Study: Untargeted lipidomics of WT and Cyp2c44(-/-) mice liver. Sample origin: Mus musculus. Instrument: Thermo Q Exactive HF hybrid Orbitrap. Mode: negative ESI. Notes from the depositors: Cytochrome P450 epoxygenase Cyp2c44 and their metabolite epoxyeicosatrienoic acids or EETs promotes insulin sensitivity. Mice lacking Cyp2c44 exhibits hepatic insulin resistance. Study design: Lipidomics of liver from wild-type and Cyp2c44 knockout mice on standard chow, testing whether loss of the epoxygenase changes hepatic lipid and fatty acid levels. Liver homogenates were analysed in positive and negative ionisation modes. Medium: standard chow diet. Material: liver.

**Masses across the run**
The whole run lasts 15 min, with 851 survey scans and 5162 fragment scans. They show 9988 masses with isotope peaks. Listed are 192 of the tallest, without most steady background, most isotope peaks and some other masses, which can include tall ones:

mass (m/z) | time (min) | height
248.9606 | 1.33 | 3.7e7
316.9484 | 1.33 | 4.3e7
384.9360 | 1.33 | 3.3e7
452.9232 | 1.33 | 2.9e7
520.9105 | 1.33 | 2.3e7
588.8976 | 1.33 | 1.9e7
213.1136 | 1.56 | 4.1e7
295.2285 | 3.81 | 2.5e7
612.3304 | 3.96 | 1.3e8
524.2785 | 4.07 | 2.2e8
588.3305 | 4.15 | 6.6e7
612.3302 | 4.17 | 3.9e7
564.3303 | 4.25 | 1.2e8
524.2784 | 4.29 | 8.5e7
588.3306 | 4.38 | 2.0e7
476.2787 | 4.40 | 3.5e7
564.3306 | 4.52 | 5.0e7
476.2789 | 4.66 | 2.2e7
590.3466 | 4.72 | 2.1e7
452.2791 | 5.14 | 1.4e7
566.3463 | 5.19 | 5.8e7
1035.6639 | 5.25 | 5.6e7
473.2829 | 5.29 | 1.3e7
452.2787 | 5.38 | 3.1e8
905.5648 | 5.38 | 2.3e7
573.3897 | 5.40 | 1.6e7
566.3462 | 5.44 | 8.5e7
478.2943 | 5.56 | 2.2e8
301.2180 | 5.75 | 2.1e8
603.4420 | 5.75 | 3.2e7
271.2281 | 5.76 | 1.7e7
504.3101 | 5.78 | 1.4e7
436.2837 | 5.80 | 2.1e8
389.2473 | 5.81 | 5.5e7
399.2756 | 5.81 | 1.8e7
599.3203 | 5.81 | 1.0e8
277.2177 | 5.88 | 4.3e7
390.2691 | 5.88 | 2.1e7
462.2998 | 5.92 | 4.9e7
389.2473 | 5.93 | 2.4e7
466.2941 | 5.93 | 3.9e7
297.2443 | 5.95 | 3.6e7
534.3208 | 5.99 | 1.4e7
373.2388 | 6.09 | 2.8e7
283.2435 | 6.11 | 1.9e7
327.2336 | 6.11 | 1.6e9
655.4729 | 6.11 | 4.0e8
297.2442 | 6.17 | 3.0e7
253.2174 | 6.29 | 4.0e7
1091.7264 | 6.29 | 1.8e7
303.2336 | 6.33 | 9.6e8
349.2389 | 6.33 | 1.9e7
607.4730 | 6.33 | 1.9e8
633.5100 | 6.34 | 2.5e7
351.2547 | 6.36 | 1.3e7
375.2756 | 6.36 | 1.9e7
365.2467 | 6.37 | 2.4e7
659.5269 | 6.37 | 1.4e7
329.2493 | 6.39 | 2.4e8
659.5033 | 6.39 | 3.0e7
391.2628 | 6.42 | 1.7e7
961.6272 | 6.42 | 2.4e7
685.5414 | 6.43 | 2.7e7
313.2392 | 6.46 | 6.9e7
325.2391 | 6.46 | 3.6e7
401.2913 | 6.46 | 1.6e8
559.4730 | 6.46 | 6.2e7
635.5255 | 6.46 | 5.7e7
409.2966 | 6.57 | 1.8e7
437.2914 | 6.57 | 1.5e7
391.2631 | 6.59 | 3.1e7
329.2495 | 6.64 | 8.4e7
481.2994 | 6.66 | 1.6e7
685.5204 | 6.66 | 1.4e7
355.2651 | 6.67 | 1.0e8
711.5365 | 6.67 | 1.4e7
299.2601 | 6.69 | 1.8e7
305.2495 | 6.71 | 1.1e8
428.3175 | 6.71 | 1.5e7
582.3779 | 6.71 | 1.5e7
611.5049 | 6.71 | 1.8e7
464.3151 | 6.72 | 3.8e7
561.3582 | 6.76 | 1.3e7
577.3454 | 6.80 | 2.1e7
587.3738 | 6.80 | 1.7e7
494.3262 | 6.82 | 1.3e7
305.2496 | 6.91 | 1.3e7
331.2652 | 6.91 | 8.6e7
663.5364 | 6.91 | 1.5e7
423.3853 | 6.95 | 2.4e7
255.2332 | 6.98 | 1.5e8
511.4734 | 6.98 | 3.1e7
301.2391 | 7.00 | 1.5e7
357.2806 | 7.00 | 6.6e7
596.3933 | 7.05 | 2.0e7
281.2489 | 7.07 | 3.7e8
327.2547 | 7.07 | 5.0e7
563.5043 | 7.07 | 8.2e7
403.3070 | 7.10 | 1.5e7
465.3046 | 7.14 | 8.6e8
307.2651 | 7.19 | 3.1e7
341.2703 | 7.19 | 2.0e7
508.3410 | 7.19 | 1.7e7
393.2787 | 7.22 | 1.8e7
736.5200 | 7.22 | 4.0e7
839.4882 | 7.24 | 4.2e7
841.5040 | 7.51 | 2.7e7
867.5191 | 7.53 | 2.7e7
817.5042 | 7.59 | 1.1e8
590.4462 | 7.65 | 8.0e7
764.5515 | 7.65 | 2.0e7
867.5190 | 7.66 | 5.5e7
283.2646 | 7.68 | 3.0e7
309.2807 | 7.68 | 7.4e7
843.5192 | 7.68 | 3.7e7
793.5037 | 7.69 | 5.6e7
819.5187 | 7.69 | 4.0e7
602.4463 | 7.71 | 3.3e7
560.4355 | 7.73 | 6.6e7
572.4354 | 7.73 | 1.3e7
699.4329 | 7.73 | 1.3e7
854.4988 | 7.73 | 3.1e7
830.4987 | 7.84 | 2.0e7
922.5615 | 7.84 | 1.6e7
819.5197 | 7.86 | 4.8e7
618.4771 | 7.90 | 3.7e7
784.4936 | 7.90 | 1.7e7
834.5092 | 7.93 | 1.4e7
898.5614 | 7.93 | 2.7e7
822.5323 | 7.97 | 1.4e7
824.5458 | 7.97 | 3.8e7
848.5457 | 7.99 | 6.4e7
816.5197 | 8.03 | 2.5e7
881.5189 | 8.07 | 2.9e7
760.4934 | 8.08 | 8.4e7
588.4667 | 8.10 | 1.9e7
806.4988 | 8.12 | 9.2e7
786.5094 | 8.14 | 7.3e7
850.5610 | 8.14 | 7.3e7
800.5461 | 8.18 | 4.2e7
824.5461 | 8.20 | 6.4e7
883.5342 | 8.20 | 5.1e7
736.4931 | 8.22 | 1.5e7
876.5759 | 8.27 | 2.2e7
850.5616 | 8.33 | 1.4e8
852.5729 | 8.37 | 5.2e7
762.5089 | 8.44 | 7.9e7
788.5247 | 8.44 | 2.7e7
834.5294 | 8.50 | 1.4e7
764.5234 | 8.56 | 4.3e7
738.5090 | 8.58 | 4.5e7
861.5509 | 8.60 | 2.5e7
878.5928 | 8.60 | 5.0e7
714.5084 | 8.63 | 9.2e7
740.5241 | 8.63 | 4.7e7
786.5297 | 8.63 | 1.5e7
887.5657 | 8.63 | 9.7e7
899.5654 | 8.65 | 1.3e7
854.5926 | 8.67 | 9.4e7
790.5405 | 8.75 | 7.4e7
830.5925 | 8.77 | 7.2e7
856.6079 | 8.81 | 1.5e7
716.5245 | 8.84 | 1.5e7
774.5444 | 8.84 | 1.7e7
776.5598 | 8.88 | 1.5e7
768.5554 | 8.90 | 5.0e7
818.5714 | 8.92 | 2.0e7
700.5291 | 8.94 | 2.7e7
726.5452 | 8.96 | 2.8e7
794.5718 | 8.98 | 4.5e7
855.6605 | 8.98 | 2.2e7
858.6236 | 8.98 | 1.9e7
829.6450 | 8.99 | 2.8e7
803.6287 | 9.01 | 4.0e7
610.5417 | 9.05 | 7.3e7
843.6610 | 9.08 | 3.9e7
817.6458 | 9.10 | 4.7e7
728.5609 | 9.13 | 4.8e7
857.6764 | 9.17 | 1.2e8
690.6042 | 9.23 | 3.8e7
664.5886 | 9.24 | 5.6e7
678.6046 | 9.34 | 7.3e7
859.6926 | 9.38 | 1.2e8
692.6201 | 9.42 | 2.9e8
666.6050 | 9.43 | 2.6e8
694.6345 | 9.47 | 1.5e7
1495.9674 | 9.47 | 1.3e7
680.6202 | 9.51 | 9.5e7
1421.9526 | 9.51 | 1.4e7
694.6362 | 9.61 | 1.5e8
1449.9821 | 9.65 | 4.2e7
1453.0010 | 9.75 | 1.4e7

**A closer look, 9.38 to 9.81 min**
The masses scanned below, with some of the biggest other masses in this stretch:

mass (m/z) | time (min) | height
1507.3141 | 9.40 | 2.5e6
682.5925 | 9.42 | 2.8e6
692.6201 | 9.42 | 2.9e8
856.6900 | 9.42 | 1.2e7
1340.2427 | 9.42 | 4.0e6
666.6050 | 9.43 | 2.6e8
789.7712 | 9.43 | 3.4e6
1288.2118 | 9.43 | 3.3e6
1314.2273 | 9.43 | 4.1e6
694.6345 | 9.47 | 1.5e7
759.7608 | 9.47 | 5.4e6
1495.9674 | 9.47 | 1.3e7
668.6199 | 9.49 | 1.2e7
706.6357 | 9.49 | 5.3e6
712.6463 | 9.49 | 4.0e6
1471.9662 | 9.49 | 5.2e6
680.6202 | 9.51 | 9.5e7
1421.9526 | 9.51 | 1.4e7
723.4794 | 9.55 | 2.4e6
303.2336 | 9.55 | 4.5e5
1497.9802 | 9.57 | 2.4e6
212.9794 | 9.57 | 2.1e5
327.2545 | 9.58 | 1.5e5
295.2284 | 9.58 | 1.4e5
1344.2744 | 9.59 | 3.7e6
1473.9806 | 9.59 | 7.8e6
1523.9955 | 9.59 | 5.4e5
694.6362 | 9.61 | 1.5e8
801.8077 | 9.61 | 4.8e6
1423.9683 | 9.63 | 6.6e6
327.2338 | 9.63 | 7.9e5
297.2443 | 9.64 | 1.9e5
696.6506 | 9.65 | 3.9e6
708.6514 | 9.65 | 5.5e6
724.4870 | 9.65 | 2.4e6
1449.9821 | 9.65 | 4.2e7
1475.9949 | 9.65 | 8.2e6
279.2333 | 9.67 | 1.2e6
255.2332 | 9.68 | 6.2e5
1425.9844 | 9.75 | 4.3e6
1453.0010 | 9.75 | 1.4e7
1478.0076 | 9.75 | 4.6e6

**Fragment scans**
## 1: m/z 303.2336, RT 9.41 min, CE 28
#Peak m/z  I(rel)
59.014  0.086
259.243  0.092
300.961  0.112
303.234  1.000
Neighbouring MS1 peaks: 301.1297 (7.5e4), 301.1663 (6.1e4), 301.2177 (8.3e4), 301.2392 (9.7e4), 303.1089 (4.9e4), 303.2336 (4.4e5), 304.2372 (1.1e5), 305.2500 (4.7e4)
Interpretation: Tentative composition C20H31O2-. Class: Fatty Acyls. May be an in-source fragment.
Peak formulas, by exact mass: m/z 59.014 C2H3O2- | m/z 259.243 C19H31- loss of CO2 | m/z 303.234 C20H31O2- (precursor)

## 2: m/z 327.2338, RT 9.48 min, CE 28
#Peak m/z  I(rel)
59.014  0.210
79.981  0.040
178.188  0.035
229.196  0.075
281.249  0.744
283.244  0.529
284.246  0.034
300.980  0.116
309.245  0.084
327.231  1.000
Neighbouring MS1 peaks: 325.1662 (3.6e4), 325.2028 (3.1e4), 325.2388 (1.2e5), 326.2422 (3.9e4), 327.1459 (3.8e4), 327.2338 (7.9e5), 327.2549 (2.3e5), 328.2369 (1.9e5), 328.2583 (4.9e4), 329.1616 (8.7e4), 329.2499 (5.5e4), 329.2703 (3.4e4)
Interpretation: Neutral losses: CO2 to 283.244. By mass alone: 59.014 C2H3O2-.

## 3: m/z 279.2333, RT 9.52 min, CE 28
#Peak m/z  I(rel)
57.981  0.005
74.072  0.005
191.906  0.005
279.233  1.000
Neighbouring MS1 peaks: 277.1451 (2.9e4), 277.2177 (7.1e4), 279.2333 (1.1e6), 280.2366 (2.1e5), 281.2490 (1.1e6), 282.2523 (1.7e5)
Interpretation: Tentative composition C18H31O2-. May be an in-source fragment.

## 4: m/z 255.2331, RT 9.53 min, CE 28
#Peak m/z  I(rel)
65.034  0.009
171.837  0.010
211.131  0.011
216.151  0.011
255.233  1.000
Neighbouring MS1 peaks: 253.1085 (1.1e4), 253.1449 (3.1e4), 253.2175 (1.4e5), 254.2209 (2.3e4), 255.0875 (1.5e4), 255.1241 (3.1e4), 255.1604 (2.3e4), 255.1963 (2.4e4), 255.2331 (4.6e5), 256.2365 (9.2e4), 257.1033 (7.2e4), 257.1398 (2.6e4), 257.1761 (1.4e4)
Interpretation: Tentative composition C16H31O2-. May be an in-source fragment.

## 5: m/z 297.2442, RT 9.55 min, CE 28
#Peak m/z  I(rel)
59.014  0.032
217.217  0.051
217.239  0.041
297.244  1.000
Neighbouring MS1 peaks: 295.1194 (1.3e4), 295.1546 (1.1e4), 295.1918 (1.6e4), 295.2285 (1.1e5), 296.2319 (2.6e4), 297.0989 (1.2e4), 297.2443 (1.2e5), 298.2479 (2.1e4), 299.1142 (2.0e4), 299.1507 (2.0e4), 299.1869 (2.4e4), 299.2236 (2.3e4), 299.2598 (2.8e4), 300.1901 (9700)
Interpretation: Composition C18H33O3-; not identified further.
Peak formulas, by exact mass: m/z 59.014 C2H3O2- | m/z 217.217 C13H29O2- loss of C5H4O | m/z 297.244 C18H33O3- (precursor)

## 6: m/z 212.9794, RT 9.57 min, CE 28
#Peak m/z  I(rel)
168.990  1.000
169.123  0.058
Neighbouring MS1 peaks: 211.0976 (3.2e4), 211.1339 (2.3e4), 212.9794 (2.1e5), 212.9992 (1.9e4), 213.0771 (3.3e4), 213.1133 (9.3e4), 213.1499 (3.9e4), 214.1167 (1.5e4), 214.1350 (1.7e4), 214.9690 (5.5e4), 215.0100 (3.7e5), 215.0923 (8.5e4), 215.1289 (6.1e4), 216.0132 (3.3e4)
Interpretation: [M-H]- of C4HF7O2; best candidate, uncertain: PFBA, O=C(O)C(F)(F)C(F)(F)C(F)(F)F. Class: Alkyl halides.
Peak formulas, by exact mass: m/z 168.990 C3F7- loss of CO2
Candidates for C4HF7O2 [M-H]-, with the chance of each: PFBA, O=C(O)C(F)(F)C(F)(F)C(F)(F)F (0.57) | not listed (0.43)

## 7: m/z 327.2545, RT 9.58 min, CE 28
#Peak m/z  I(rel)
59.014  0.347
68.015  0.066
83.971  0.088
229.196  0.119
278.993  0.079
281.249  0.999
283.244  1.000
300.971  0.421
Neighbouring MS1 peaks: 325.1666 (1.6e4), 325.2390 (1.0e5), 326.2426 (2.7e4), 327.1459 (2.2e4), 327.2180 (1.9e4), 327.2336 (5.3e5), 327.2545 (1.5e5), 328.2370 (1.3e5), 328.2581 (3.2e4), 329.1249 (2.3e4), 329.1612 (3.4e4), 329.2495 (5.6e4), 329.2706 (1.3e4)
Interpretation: Tentative composition C19H35O4-. This spectrum alone may not be enough to confirm it. The spectrum may be mixed.
Peak formulas, by exact mass: m/z 59.014 C2H3O2- | m/z 229.196 C17H25- | m/z 281.249 C18H33O2- loss of CH2O2

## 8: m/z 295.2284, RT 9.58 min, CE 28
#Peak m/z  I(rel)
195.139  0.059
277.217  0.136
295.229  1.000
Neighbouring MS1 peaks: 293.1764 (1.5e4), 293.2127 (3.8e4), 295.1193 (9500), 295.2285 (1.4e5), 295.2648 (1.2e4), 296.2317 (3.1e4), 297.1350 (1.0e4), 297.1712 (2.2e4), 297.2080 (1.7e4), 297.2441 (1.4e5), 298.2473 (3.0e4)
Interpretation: Composition C18H31O3-; not identified further. Class: Fatty Acyls.
Peak formulas, by exact mass: m/z 195.139 C12H19O2- loss of C6H12O | m/z 277.217 C18H29O2- loss of H2O | m/z 295.229 C18H31O3- (precursor)

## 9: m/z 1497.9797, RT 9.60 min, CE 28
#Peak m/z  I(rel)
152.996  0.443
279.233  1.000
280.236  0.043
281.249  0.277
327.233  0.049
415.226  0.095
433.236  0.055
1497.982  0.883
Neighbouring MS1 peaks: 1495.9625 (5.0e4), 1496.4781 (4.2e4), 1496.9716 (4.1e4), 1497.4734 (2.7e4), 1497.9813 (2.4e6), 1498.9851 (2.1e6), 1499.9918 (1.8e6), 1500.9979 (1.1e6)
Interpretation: Tentative composition C85H141O17P2-. The selected precursor is its M+2 isotope peak.

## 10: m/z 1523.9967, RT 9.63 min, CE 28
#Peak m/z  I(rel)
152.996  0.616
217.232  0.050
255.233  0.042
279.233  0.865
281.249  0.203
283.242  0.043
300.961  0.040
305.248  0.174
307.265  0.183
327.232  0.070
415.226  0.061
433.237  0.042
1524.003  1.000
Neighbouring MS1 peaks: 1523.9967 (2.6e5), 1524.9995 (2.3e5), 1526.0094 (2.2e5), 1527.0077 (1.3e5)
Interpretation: Tentative composition C87H145O17P2-.
Peak formulas, by exact mass: m/z 152.996 C3H6O5P- | m/z 255.233 C16H31O2- | m/z 279.233 C18H31O2- | m/z 281.249 C18H33O2- | m/z 305.248 C20H33O2- | m/z 307.265 C20H35O2- | m/z 415.226 C21H36O6P- | m/z 433.237 C21H38O7P- | m/z 1524.003 C87H145O17P2- (precursor)

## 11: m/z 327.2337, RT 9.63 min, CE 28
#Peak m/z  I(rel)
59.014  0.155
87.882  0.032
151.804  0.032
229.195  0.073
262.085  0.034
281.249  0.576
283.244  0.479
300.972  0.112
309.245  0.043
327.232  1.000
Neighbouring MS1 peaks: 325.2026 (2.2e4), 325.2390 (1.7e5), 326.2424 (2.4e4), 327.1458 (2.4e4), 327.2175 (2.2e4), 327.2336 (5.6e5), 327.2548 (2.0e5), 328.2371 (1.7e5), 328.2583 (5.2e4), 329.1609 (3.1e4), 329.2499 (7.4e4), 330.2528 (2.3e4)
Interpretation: Composition C22H31O2-; not identified further. May be an in-source fragment.

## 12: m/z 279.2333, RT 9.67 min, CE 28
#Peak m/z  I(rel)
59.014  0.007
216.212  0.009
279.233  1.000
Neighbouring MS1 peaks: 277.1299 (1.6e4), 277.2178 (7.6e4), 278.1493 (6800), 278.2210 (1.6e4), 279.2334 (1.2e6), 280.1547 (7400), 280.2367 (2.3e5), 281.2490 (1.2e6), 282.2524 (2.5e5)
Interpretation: Composition C18H31O2-; not identified further. A better scan would help confirm this.

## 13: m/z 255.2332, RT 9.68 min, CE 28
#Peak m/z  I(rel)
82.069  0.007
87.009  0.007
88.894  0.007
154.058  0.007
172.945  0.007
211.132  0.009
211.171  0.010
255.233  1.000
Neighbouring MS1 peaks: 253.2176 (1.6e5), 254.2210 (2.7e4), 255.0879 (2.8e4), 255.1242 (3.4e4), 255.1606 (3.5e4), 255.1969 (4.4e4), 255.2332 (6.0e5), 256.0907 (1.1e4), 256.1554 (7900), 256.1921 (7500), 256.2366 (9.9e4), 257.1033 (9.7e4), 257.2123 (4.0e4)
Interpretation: Composition C16H31O2-; not identified further. May be an in-source fragment.

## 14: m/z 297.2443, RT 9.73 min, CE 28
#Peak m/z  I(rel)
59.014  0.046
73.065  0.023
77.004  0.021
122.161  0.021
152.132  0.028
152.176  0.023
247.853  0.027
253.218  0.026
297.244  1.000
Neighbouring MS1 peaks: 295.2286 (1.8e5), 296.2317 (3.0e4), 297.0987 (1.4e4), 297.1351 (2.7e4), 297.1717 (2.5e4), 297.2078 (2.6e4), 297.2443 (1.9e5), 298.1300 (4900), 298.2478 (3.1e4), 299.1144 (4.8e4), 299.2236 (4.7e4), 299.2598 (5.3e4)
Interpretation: Tentative composition C18H33O3-.
Peak formulas, by exact mass: m/z 59.014 C2H3O2- | m/z 73.065 C4H9O- | m/z 253.218 C16H29O2- loss of C2H4O | m/z 297.244 C18H33O3- (precursor)

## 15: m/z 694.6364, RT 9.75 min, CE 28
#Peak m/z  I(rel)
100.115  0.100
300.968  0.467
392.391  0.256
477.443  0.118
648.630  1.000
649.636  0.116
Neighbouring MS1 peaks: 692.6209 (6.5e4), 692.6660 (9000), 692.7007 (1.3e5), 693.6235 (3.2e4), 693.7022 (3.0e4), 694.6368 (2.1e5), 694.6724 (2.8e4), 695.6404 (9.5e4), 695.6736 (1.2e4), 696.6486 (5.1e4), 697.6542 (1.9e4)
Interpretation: Composition C43H84NO5-; not identified further. Class: Sphingolipids.
Peak formulas, by exact mass: m/z 392.391 C26H50NO- | m/z 648.630 C42H82NO3- loss of CH2O2

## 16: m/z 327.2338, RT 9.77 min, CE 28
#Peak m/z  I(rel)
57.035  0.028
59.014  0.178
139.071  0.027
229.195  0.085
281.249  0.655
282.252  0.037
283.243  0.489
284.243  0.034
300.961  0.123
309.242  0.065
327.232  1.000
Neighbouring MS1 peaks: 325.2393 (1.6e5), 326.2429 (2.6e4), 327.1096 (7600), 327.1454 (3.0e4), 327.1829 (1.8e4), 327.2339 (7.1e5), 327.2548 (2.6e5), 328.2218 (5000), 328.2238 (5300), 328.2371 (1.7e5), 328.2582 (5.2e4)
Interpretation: Composition C22H31O2-; not identified further. May be an in-source fragment.

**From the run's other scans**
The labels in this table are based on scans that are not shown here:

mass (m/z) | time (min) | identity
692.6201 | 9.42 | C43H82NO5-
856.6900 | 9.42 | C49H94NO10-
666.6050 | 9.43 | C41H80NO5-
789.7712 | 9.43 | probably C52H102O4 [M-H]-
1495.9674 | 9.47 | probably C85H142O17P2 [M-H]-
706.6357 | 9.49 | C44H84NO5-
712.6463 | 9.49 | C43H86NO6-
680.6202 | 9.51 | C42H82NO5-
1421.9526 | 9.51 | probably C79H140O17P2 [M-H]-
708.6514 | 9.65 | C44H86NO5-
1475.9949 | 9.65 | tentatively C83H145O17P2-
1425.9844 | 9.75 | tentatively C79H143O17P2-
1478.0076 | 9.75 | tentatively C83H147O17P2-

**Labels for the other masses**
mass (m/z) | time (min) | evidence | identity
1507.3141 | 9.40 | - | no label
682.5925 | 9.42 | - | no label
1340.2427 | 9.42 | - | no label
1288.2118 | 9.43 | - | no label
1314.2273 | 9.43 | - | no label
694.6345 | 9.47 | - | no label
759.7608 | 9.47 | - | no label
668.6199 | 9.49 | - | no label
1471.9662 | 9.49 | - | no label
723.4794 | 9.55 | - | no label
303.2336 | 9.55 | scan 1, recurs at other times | tentatively C20H31O2- (perhaps background, or a peak's tail)
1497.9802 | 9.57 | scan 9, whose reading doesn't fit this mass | no label
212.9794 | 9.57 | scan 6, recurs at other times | tentatively PFBA, C4HF7O2 [M-H]-, usually a lab contaminant (perhaps background, or a peak's tail)
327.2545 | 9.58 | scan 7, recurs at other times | tentatively C19H35O4- (the spectrum may be mixed) (perhaps background, or a peak's tail)
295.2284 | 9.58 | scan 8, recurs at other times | C18H31O3- (perhaps background, or a peak's tail)
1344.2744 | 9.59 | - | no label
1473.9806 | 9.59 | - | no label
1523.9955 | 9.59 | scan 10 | tentatively C87H145O17P2-
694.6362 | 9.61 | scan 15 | C43H84NO5-
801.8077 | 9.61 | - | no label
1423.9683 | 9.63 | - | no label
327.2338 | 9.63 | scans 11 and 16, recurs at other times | probably C22H31O2- (perhaps background, or a peak's tail)
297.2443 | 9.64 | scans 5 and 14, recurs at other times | C18H33O3- (perhaps background, or a peak's tail)
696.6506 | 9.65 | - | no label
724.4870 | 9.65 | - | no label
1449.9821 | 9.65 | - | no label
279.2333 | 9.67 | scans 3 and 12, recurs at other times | tentatively C18H31O2- (perhaps background, or a peak's tail)
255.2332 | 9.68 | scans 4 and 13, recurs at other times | tentatively C16H31O2- (perhaps background, or a peak's tail)
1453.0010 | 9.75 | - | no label